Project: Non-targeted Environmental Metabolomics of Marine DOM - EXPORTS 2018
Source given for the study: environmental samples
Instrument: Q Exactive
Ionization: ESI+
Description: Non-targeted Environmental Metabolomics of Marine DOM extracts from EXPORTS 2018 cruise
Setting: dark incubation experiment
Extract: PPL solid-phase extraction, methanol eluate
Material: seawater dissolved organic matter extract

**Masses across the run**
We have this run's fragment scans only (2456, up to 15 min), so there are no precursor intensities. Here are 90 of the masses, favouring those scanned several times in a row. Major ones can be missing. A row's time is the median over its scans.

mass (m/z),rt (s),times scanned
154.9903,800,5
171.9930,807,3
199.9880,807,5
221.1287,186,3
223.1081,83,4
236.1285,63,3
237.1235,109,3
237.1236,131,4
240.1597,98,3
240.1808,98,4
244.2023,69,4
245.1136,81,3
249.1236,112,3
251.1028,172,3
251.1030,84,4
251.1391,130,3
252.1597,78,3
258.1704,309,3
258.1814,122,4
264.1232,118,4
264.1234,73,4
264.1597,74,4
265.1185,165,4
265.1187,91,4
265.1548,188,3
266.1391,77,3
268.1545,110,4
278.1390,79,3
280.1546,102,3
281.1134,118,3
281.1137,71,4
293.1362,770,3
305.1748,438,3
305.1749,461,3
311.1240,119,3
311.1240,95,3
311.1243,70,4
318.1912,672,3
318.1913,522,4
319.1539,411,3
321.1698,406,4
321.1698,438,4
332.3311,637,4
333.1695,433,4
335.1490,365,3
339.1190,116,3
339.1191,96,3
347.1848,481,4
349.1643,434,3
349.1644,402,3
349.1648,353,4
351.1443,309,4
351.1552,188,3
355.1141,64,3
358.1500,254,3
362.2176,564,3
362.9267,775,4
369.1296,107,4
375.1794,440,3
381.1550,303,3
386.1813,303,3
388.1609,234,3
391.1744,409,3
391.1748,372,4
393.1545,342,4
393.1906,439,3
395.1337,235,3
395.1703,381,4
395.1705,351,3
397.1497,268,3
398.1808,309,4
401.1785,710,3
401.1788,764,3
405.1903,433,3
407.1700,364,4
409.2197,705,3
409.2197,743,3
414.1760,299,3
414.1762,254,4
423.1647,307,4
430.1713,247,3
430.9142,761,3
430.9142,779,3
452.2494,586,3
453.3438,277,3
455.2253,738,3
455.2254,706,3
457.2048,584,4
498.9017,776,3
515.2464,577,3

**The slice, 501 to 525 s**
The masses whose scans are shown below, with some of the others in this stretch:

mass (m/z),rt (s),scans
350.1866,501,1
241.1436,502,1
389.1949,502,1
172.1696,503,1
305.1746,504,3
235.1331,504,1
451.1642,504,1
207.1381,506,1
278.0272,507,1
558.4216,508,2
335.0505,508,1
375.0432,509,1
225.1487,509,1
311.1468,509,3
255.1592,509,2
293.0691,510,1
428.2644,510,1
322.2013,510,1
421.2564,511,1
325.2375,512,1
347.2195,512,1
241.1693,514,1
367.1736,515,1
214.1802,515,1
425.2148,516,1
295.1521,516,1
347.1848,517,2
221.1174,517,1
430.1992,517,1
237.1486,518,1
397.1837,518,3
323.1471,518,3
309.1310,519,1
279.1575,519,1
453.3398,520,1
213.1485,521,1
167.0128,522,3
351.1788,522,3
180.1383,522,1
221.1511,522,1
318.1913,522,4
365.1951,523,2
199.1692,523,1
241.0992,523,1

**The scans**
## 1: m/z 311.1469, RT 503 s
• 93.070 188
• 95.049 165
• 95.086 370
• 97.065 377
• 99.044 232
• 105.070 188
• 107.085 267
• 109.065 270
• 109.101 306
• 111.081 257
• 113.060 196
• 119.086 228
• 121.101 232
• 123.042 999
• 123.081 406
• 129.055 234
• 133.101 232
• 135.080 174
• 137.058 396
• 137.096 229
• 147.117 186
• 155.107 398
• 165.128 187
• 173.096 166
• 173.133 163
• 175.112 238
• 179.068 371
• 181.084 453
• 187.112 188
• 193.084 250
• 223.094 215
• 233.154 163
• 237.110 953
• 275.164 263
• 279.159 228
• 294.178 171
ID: By mass alone: 173.133 C13H17+, 165.128 C11H17O+, 155.107 C9H15O2+, 147.117 C11H15+, 137.096 C9H13O+, 135.080 C9H11O+, 133.101 C10H13+, 129.055 C6H9O3+, 121.101 C9H13+, 119.086 C9H11+, 113.060 C6H9O2+, 111.081 C7H11O+, 109.101 C8H13+, 109.065 C7H9O+, 107.085 C8H11+, 105.070 C8H9+, 99.044 C5H7O2+, 97.065 C6H9O+, 95.086 C7H11+, 95.049 C6H7O+, 93.070 C7H9+. Formula: undetermined. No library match.

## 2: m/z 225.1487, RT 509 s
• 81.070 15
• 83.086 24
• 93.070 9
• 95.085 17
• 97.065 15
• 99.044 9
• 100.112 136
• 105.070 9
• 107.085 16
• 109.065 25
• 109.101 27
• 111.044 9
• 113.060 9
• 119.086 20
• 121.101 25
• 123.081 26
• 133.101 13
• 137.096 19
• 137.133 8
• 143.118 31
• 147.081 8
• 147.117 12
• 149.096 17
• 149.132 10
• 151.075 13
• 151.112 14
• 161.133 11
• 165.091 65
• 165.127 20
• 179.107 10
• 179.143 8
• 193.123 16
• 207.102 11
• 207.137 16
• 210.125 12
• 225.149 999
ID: Likely formula C13H20O3 ([M+H]+, ion C13H21O3+). (p = 0.77).
Peaks: 81.070: C6H9+; 83.086: C6H11+; 93.070: C7H9+; 95.085: C7H11+; 97.065: C6H9O+; 99.044: C5H7O2+; 105.070: C8H9+; 107.085: C8H11+; 109.065: C7H9O+; 109.101: C8H13+; 111.044: C6H7O2+; 113.060: C6H9O2+; 119.086: C9H11+; 121.101: C9H13+; 133.101: C10H13+ loss of C3H8O3; 137.096: C9H13O+ loss of C4H8O2; 137.133: C10H17+ loss of C3H4O3; 147.081: C10H11O+; 147.117: C11H15+ loss of C2H6O3; 149.096: C10H13O+ loss of C3H8O2; 149.132: C11H17+ loss of C2H4O3; 151.075: C9H11O2+ loss of C4H10O; 151.112: C10H15O+ loss of C3H6O2; 161.133: C12H17+ loss of CH2O2 + H2O; 165.091: C10H13O2+ loss of C3H8O; 165.127: C11H17O+ loss of C2H4O2; 179.107: C11H15O2+ loss of C2H6O; 179.143: C12H19O+ loss of CH2O2; 193.123: C12H17O2+ loss of CH4O; 225.149: C13H21O3+ precursor

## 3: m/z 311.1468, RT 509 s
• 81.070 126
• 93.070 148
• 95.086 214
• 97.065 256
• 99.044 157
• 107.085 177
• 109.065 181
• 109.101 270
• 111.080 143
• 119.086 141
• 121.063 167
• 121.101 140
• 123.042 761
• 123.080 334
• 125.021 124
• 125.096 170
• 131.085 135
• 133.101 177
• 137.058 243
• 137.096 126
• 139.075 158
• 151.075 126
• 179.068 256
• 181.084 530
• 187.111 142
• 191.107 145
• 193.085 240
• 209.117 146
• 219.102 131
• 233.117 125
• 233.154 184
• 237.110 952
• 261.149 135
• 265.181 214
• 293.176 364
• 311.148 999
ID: Best ion formula, uncertain: C14H24NaO6+. (p = 0.57).
Peaks: 81.070: C6H9+; 93.070: C7H9+; 95.086: C7H11+; 97.065: C6H9O+; 99.044: C5H7O2+; 107.085: C8H11+; 109.065: C7H9O+; 109.101: C8H13+; 111.080: C7H11O+; 119.086: C9H11+; 121.063: C6H10NaO+; 121.101: C9H13+; 123.042: C5H8NaO2+; 125.021: C4H6NaO3+; 125.096: C8H13O+; 131.085: C10H11+; 133.101: C10H13+; 137.058: C6H10NaO2+; 137.096: C9H13O+; 139.075: C8H11O2+; 151.075: C9H11O2+; 179.068: C8H12NaO3+; 181.084: C8H14NaO3+; 187.111: C13H15O+; 191.107: C12H15O2+; 193.085: C9H14NaO3+; 209.117: C12H17O3+; 219.102: C13H15O3+; 233.117: C14H17O3+; 237.110: C11H18NaO4+ loss of C3H6O2; 311.148: C14H24NaO6+ precursor

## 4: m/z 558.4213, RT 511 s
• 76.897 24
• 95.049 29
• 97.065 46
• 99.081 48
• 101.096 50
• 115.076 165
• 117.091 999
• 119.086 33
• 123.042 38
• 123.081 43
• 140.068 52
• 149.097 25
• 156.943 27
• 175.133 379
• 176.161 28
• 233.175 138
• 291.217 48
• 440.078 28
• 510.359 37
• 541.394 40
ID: [M+NH4]+ of C27H56O10; best candidate, uncertain: PPG (9), CC(O)COC(C)COC(C)COC(C)COC(C)COC(C)COC(C)COC(C)COC(C)CO. (p = 0.66).
Peaks: 97.065: C6H9O+; 99.081: C6H11O+; 101.096: C6H13O+; 115.076: C6H11O2+; 117.091: C6H13O2+; 175.133: C9H19O3+; 233.175: C12H25O4+; 291.217: C15H31O5+
Candidates for C27H56O10 [M+NH4]+, with the chance of each: PPG (9), CC(O)COC(C)COC(C)COC(C)COC(C)COC(C)COC(C)COC(C)COC(C)CO (66%); other (34%)

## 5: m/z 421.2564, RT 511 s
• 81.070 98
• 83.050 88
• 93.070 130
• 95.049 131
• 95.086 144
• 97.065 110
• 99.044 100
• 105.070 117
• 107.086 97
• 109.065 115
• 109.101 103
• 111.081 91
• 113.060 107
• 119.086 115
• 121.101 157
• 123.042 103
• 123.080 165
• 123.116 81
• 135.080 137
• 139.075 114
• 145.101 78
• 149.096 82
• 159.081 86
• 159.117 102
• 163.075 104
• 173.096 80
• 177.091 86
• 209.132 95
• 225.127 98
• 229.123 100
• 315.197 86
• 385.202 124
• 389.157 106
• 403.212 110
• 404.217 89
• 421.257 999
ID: Likely formula C22H38O6 ([M+Na]+, ion C22H38NaO6+). This ion alone may not settle the call. (p = 0.79).
Peaks: 81.070: C6H9+; 83.050: C5H7O+; 93.070: C7H9+; 95.049: C6H7O+; 95.086: C7H11+; 97.065: C6H9O+; 99.044: C5H7O2+; 105.070: C8H9+; 107.086: C8H11+; 109.065: C7H9O+; 109.101: C8H13+; 111.081: C7H11O+; 113.060: C6H9O2+; 119.086: C9H11+; 121.101: C9H13+; 123.042: C5H8NaO2+; 123.116: C9H15+; 135.080: C9H11O+; 139.075: C8H11O2+; 145.101: C11H13+; 149.096: C10H13O+; 159.081: C11H11O+; 159.117: C12H15+; 163.075: C10H11O2+; 173.096: C12H13O+; 177.091: C11H13O2+; 209.132: C16H17+; 225.127: C16H17O+; 229.123: C15H17O2+; 421.257: C22H38NaO6+ precursor

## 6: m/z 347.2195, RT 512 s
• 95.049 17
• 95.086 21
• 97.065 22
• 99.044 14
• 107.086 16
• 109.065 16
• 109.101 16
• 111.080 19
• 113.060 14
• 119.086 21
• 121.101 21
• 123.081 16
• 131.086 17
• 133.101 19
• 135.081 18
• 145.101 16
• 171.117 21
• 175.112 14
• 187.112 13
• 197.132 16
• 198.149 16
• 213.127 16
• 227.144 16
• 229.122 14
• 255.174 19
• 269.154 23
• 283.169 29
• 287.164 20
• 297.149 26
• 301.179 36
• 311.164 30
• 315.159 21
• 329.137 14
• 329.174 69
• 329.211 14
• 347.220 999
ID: Composition C19H32NaO4+; not identified further. This ion alone may not settle the call. (p = 0.97).
Peaks: 95.049: C6H7O+; 95.086: C7H11+; 97.065: C6H9O+; 99.044: C5H7O2+; 107.086: C8H11+; 109.065: C7H9O+; 109.101: C8H13+; 111.080: C7H11O+; 113.060: C6H9O2+; 119.086: C9H11+; 121.101: C9H13+; 131.086: C10H11+; 133.101: C10H13+; 135.081: C9H11O+; 145.101: C11H13+; 171.117: C13H15+; 175.112: C12H15O+; 187.112: C13H15O+; 227.144: C16H19O+; 255.174: C18H23O+; 347.220: C19H32NaO4+ precursor

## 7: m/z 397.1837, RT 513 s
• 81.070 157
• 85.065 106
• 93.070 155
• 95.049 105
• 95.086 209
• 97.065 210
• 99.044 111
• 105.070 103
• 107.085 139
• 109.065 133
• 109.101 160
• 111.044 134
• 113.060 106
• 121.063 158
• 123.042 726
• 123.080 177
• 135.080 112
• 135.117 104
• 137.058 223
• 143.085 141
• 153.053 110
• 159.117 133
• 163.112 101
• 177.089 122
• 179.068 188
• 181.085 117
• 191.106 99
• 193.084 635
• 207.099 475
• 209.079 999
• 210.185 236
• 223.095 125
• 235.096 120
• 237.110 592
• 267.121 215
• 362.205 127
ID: Likely formula C18H30O8 ([M+Na]+, ion C18H30NaO8+). (p = 0.85).
Peaks: 81.070: C6H9+; 85.065: C5H9O+; 93.070: C7H9+; 95.049: C6H7O+; 95.086: C7H11+; 97.065: C6H9O+; 99.044: C5H7O2+; 105.070: C8H9+; 107.085: C8H11+; 109.065: C7H9O+; 109.101: C8H13+; 111.044: C6H7O2+; 113.060: C6H9O2+; 121.063: C6H10NaO+; 123.042: C5H8NaO2+; 135.080: C9H11O+; 135.117: C10H15+; 137.058: C6H10NaO2+; 143.085: C11H11+; 159.117: C12H15+; 163.112: C11H15O+; 177.089: C9H14NaO2+; 179.068: C8H12NaO3+; 191.106: C12H15O2+; 193.084: C9H14NaO3+; 207.099: C10H16NaO3+; 209.079: C9H14NaO4+; 223.095: C10H16NaO4+; 237.110: C11H18NaO4+; 267.121: C12H20NaO5+

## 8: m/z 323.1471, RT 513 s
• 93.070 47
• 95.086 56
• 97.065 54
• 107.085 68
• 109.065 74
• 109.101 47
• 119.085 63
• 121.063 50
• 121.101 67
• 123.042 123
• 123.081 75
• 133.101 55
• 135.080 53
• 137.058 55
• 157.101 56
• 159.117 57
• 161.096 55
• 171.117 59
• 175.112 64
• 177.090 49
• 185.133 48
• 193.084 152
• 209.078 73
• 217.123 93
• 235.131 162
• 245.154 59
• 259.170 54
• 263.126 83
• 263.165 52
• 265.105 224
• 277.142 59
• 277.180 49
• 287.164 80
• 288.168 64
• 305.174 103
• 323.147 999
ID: Likely formula C15H24O6 ([M+Na]+, ion C15H24NaO6+). This scan alone may not settle the call. (p = 0.89).
Peaks: 93.070: C7H9+; 95.086: C7H11+; 97.065: C6H9O+; 107.085: C8H11+; 109.065: C7H9O+; 109.101: C8H13+; 119.085: C9H11+; 121.063: C6H10NaO+; 121.101: C9H13+; 123.042: C5H8NaO2+; 133.101: C10H13+; 135.080: C9H11O+; 137.058: C6H10NaO2+; 157.101: C12H13+; 159.117: C12H15+; 161.096: C11H13O+; 171.117: C13H15+; 175.112: C12H15O+; 185.133: C14H17+; 193.084: C9H14NaO3+; 209.078: C9H14NaO4+; 217.123: C14H17O2+; 235.131: C12H20NaO3+ loss of C3H4O3; 263.126: C13H20NaO4+ loss of C2H4O2; 265.105: C12H18NaO5+ loss of C3H6O; 277.142: C14H22NaO4+ loss of CH2O2; 323.147: C15H24NaO6+ precursor

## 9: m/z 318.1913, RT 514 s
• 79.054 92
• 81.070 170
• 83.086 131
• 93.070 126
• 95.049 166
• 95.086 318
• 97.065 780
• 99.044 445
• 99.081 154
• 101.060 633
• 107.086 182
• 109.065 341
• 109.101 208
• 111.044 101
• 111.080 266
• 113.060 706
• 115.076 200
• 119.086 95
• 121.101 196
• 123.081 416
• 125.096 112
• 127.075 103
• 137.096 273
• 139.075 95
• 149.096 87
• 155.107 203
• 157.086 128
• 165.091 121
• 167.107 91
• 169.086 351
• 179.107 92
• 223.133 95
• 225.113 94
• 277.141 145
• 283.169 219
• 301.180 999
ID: Likely formula C15H24O6 ([M+NH4]+, ion C15H28NO6+). (p = 0.90).
Peaks: 79.054: C6H7+; 81.070: C6H9+; 83.086: C6H11+; 93.070: C7H9+; 95.049: C6H7O+; 95.086: C7H11+; 97.065: C6H9O+; 99.044: C5H7O2+; 99.081: C6H11O+; 101.060: C5H9O2+; 107.086: C8H11+; 109.065: C7H9O+; 109.101: C8H13+; 111.044: C6H7O2+; 111.080: C7H11O+; 113.060: C6H9O2+; 115.076: C6H11O2+; 119.086: C9H11+; 121.101: C9H13+; 125.096: C8H13O+; 127.075: C7H11O2+; 137.096: C9H13O+; 139.075: C8H11O2+; 149.096: C10H13O+; 155.107: C9H15O2+; 157.086: C8H13O3+; 165.091: C10H13O2+; 167.107: C10H15O2+; 169.086: C9H13O3+; 223.133: C13H19O3+; 225.113: C12H17O4+

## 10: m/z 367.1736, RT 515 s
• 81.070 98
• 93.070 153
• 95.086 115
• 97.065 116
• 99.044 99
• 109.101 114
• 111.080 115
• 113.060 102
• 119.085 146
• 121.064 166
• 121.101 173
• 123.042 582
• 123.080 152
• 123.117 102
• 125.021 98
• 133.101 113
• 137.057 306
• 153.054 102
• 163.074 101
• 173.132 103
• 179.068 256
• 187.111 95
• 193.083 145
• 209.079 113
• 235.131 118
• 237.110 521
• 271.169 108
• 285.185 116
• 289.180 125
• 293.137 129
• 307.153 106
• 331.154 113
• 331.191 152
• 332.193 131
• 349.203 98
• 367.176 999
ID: Neutral losses: C2H4O2 to 307.153, C5H8O4 to 235.131, C6H12O6 to 187.111. By mass alone: 173.132 C13H17+, 133.101 C10H13+, 123.117 C9H15+, 121.101 C9H13+, 119.085 C9H11+, 113.060 C6H9O2+, 111.080 C7H11O+, 109.101 C8H13+, 99.044 C5H7O2+, 97.065 C6H9O+, 95.086 C7H11+, 93.070 C7H9+, 81.070 C6H9+. Formula: undetermined. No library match.

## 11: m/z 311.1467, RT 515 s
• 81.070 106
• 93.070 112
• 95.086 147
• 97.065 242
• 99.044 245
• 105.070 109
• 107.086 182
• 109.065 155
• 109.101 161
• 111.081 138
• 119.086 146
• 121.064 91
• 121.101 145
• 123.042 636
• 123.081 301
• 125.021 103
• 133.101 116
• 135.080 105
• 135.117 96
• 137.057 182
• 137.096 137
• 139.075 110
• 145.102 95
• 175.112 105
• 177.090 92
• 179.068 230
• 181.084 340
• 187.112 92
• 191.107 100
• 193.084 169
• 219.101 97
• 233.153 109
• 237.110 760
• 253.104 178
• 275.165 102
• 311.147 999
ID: Best ion formula, uncertain: C14H24NaO6+. (p = 0.77).
Peaks: 81.070: C6H9+; 93.070: C7H9+; 95.086: C7H11+; 97.065: C6H9O+; 99.044: C5H7O2+; 105.070: C8H9+; 107.086: C8H11+; 109.065: C7H9O+; 109.101: C8H13+; 111.081: C7H11O+; 119.086: C9H11+; 121.101: C9H13+; 123.042: C5H8NaO2+; 125.021: C4H6NaO3+; 133.101: C10H13+; 135.080: C9H11O+; 135.117: C10H15+; 137.057: C6H10NaO2+; 137.096: C9H13O+; 139.075: C8H11O2+; 145.102: C11H13+; 175.112: C12H15O+; 179.068: C8H12NaO3+; 181.084: C8H14NaO3+; 187.112: C13H15O+; 191.107: C12H15O2+; 193.084: C9H14NaO3+; 219.101: C13H15O3+; 237.110: C11H18NaO4+ loss of C3H6O2; 253.104: C11H18NaO5+ loss of C3H6O; 311.147: C14H24NaO6+ precursor

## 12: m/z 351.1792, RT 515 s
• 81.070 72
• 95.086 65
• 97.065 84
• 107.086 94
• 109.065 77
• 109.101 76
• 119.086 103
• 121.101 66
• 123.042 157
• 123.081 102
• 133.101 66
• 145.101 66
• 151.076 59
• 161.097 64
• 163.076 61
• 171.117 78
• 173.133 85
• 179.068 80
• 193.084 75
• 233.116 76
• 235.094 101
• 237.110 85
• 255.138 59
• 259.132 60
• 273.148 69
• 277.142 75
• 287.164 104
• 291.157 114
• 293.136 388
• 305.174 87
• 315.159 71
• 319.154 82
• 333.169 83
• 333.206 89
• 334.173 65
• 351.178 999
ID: Likely formula C17H28O6 ([M+Na]+, ion C17H28NaO6+). This scan alone may not settle the call. (p = 0.79).
Peaks: 81.070: C6H9+; 95.086: C7H11+; 97.065: C6H9O+; 107.086: C8H11+; 109.065: C7H9O+; 109.101: C8H13+; 119.086: C9H11+; 121.101: C9H13+; 123.042: C5H8NaO2+; 133.101: C10H13+; 145.101: C11H13+; 151.076: C9H11O2+; 161.097: C11H13O+; 163.076: C10H11O2+; 171.117: C13H15+; 173.133: C13H17+; 179.068: C8H12NaO3+; 193.084: C9H14NaO3+; 235.094: C11H16NaO4+; 237.110: C11H18NaO4+; 255.138: C17H19O2+; 259.132: C16H19O3+; 273.148: C17H21O3+; 277.142: C14H22NaO4+ loss of C3H6O2; 291.157: C15H24NaO4+ loss of C2H4O2; 293.136: C14H22NaO5+ loss of C3H6O; 351.178: C17H28NaO6+ precursor

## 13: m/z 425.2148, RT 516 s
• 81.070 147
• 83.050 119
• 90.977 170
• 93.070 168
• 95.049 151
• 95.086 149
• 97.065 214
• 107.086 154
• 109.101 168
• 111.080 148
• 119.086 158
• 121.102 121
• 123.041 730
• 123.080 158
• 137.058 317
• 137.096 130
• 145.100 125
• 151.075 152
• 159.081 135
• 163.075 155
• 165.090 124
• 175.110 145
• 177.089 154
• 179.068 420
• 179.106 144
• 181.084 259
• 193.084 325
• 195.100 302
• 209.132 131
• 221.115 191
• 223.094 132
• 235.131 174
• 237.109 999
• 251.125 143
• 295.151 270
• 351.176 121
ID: Likely formula C20H34O8 ([M+Na]+, ion C20H34NaO8+). (p = 0.84).
Peaks: 81.070: C6H9+; 83.050: C5H7O+; 93.070: C7H9+; 95.049: C6H7O+; 95.086: C7H11+; 97.065: C6H9O+; 107.086: C8H11+; 109.101: C8H13+; 111.080: C7H11O+; 119.086: C9H11+; 121.102: C9H13+; 123.041: C5H8NaO2+; 137.058: C6H10NaO2+; 137.096: C9H13O+; 145.100: C11H13+; 151.075: C9H11O2+; 159.081: C11H11O+; 163.075: C10H11O2+; 175.110: C10H16NaO+; 177.089: C9H14NaO2+; 179.068: C8H12NaO3+; 179.106: C11H15O2+; 181.084: C8H14NaO3+; 193.084: C9H14NaO3+; 195.100: C9H16NaO3+; 209.132: C16H17+; 221.115: C11H18NaO3+; 223.094: C10H16NaO4+; 235.131: C12H20NaO3+; 237.109: C11H18NaO4+; 251.125: C12H20NaO4+; 295.151: C14H24NaO5+

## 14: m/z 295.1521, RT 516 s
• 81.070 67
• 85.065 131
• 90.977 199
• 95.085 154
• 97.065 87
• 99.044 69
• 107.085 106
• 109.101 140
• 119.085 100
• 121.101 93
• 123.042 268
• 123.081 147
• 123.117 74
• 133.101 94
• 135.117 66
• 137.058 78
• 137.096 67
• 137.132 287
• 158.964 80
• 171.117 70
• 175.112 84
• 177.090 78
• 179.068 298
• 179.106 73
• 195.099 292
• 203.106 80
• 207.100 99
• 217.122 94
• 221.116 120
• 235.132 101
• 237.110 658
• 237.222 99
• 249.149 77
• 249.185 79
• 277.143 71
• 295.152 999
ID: Likely formula C14H24O5 ([M+Na]+, ion C14H24NaO5+). This scan alone may not settle the call. (p = 0.71).
Peaks: 81.070: C6H9+; 85.065: C5H9O+; 95.085: C7H11+; 97.065: C6H9O+; 99.044: C5H7O2+; 107.085: C8H11+; 109.101: C8H13+; 119.085: C9H11+; 121.101: C9H13+; 123.042: C5H8NaO2+; 123.117: C9H15+; 133.101: C10H13+; 135.117: C10H15+; 137.058: C6H10NaO2+; 137.096: C9H13O+; 137.132: C10H17+; 171.117: C13H15+; 175.112: C12H15O+; 177.090: C9H14NaO2+; 179.068: C8H12NaO3+; 179.106: C11H15O2+; 195.099: C9H16NaO3+; 203.106: C13H15O2+; 207.100: C10H16NaO3+ loss of C4H8O2; 217.122: C14H17O2+; 235.132: C14H19O3+; 237.110: C11H18NaO4+ loss of C3H6O; 295.152: C14H24NaO5+ precursor

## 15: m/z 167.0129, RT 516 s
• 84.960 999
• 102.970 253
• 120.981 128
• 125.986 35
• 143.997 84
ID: Likely inorganic or metal-containing ion. (p = 0.80)

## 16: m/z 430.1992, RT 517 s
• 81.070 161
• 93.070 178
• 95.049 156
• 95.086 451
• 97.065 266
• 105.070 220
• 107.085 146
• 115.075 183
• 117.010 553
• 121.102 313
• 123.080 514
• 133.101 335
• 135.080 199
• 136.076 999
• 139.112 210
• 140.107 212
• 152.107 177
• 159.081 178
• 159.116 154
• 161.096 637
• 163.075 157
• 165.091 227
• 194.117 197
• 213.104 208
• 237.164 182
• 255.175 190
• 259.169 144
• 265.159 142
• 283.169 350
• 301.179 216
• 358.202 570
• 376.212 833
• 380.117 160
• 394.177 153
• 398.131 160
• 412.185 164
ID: Neutral losses: 2 H2O to 394.177. By mass alone: 165.091 C10H13O2+, 152.107 C9H14NO+, 140.107 C8H14NO+, 139.112 C9H15O+, 136.076 C8H10NO+, 135.080 C9H11O+, 133.101 C10H13+, 121.102 C9H13+, 115.075 C6H11O2+, 107.085 C8H11+, 105.070 C8H9+, 97.065 C6H9O+, 95.086 C7H11+, 95.049 C6H7O+, 93.070 C7H9+, 81.070 C6H9+. Formula candidates: C21H33ClNO6+, score 0.13. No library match.

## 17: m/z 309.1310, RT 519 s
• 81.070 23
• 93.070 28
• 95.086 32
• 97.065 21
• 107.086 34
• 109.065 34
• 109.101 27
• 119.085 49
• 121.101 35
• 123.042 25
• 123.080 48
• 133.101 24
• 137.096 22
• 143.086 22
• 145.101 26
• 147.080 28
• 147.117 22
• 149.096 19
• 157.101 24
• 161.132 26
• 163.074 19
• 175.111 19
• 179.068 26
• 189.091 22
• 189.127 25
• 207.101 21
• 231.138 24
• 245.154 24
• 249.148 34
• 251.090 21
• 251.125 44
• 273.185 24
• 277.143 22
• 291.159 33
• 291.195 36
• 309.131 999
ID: Best ion formula, uncertain: C14H22NaO6+. (p = 0.59).
Peaks: 81.070: C6H9+; 93.070: C7H9+; 95.086: C7H11+; 97.065: C6H9O+; 107.086: C8H11+; 109.065: C7H9O+; 109.101: C8H13+; 119.085: C9H11+; 121.101: C9H13+; 123.042: C5H8NaO2+; 133.101: C10H13+; 137.096: C9H13O+; 143.086: C11H11+; 145.101: C11H13+; 147.080: C10H11O+; 147.117: C11H15+; 149.096: C10H13O+; 157.101: C12H13+; 161.132: C12H17+; 175.111: C12H15O+; 179.068: C8H12NaO3+; 189.091: C12H13O2+; 189.127: C13H17O+; 251.090: C11H16NaO5+ loss of C3H6O; 251.125: C12H20NaO4+ loss of C2H2O2; 309.131: C14H22NaO6+ precursor

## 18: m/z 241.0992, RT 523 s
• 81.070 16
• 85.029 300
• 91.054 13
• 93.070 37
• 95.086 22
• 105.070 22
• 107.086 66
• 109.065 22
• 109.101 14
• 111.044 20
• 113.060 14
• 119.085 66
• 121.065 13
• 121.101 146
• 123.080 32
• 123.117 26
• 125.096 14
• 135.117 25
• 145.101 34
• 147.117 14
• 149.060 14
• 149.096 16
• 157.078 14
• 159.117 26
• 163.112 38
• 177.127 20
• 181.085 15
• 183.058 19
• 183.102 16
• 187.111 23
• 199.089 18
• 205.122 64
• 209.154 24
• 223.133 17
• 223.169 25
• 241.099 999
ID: Best ion formula, uncertain: C13H18ClO2+. This spectrum alone may not be enough to confirm it. (p = 0.63).
Peaks: 81.070: C6H9+; 85.029: C4H5O2+; 91.054: C7H7+; 93.070: C7H9+; 95.086: C7H11+; 105.070: C8H9+; 107.086: C8H11+; 109.065: C7H9O+; 109.101: C8H13+; 111.044: C6H7O2+; 113.060: C6H9O2+; 119.085: C9H11+; 121.065: C8H9O+; 121.101: C9H13+; 123.117: C9H15+; 125.096: C8H13O+; 135.117: C10H15+; 145.101: C11H13+ loss of C2H5ClO2; 147.117: C11H15+ loss of C2H3ClO2; 149.060: C9H9O2+ loss of C4H9Cl; 149.096: C10H13O+ loss of C3H5ClO; 157.078: C9H14Cl+ loss of C4H4O2; 159.117: C12H15+ loss of CH3ClO2; 163.112: C11H15O+ loss of C2H3ClO; 177.127: C12H17O+ loss of CHClO; 183.058: C10H12ClO+ loss of C3H6O; 187.111: C13H15O+; 199.089: C11H16ClO+ loss of C2H2O; 205.122: C13H17O2+ loss of HCl; 241.099: C13H18ClO2+ precursor

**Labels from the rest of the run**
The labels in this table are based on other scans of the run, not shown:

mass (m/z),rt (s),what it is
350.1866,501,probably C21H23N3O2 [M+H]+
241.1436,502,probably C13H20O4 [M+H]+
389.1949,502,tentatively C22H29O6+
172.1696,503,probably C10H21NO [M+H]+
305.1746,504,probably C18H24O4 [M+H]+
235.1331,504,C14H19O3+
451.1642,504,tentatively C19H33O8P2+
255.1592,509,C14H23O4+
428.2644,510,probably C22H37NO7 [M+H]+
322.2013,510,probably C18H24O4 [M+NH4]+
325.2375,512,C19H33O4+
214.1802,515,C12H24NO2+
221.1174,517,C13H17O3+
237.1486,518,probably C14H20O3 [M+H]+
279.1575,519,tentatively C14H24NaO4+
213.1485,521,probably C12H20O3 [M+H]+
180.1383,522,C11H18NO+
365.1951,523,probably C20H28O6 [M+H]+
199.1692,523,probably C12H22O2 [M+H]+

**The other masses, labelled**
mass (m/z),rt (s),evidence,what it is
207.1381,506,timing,probably [M+H-H2O]+ of the molecule that gives 225.1487 (C13H20O3)
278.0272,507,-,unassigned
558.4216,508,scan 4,"tentatively PPG (9), C27H56O10 [M+NH4]+, usually a lab contaminant"
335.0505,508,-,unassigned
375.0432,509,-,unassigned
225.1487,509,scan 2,probably C13H20O3 [M+H]+
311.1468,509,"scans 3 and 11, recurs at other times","tentatively C14H24NaO6+ (perhaps background, or a peak's tail)"
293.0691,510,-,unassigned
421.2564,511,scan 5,probably C22H38O6 [M+Na]+
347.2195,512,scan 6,probably C19H32NaO4+
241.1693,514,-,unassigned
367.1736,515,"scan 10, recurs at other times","unassigned (perhaps background, or a peak's tail)"
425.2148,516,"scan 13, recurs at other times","probably C20H34O8 [M+Na]+ (perhaps background, or a peak's tail)"
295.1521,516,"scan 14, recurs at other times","probably C14H24O5 [M+Na]+ (perhaps background, or a peak's tail)"
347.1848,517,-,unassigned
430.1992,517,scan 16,unassigned
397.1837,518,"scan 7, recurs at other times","probably C18H30O8 [M+Na]+ (perhaps background, or a peak's tail)"
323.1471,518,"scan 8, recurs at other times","probably C15H24O6 [M+Na]+ (perhaps background, or a peak's tail)"
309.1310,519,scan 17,tentatively C14H22NaO6+
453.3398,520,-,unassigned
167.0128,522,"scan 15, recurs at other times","probably an inorganic or metal-containing ion (perhaps background, or a peak's tail)"
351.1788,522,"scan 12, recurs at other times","probably C17H28O6 [M+Na]+ (perhaps background, or a peak's tail)"
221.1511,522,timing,probably [M+Na]+ of the molecule that gives 199.1692 (C12H22O2)
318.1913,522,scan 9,probably C15H24O6 [M+NH4]+
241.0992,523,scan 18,tentatively C13H18ClO2+

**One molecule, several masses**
- At 509 s, 2 masses probably come from one molecule, C13H20O3: 225.1487 [M+H]+ and 207.1381 [M+H-H2O]+.
- At 523 s, 2 masses probably come from one molecule, C12H22O2: 199.1692 [M+H]+ and 221.1511 [M+Na]+.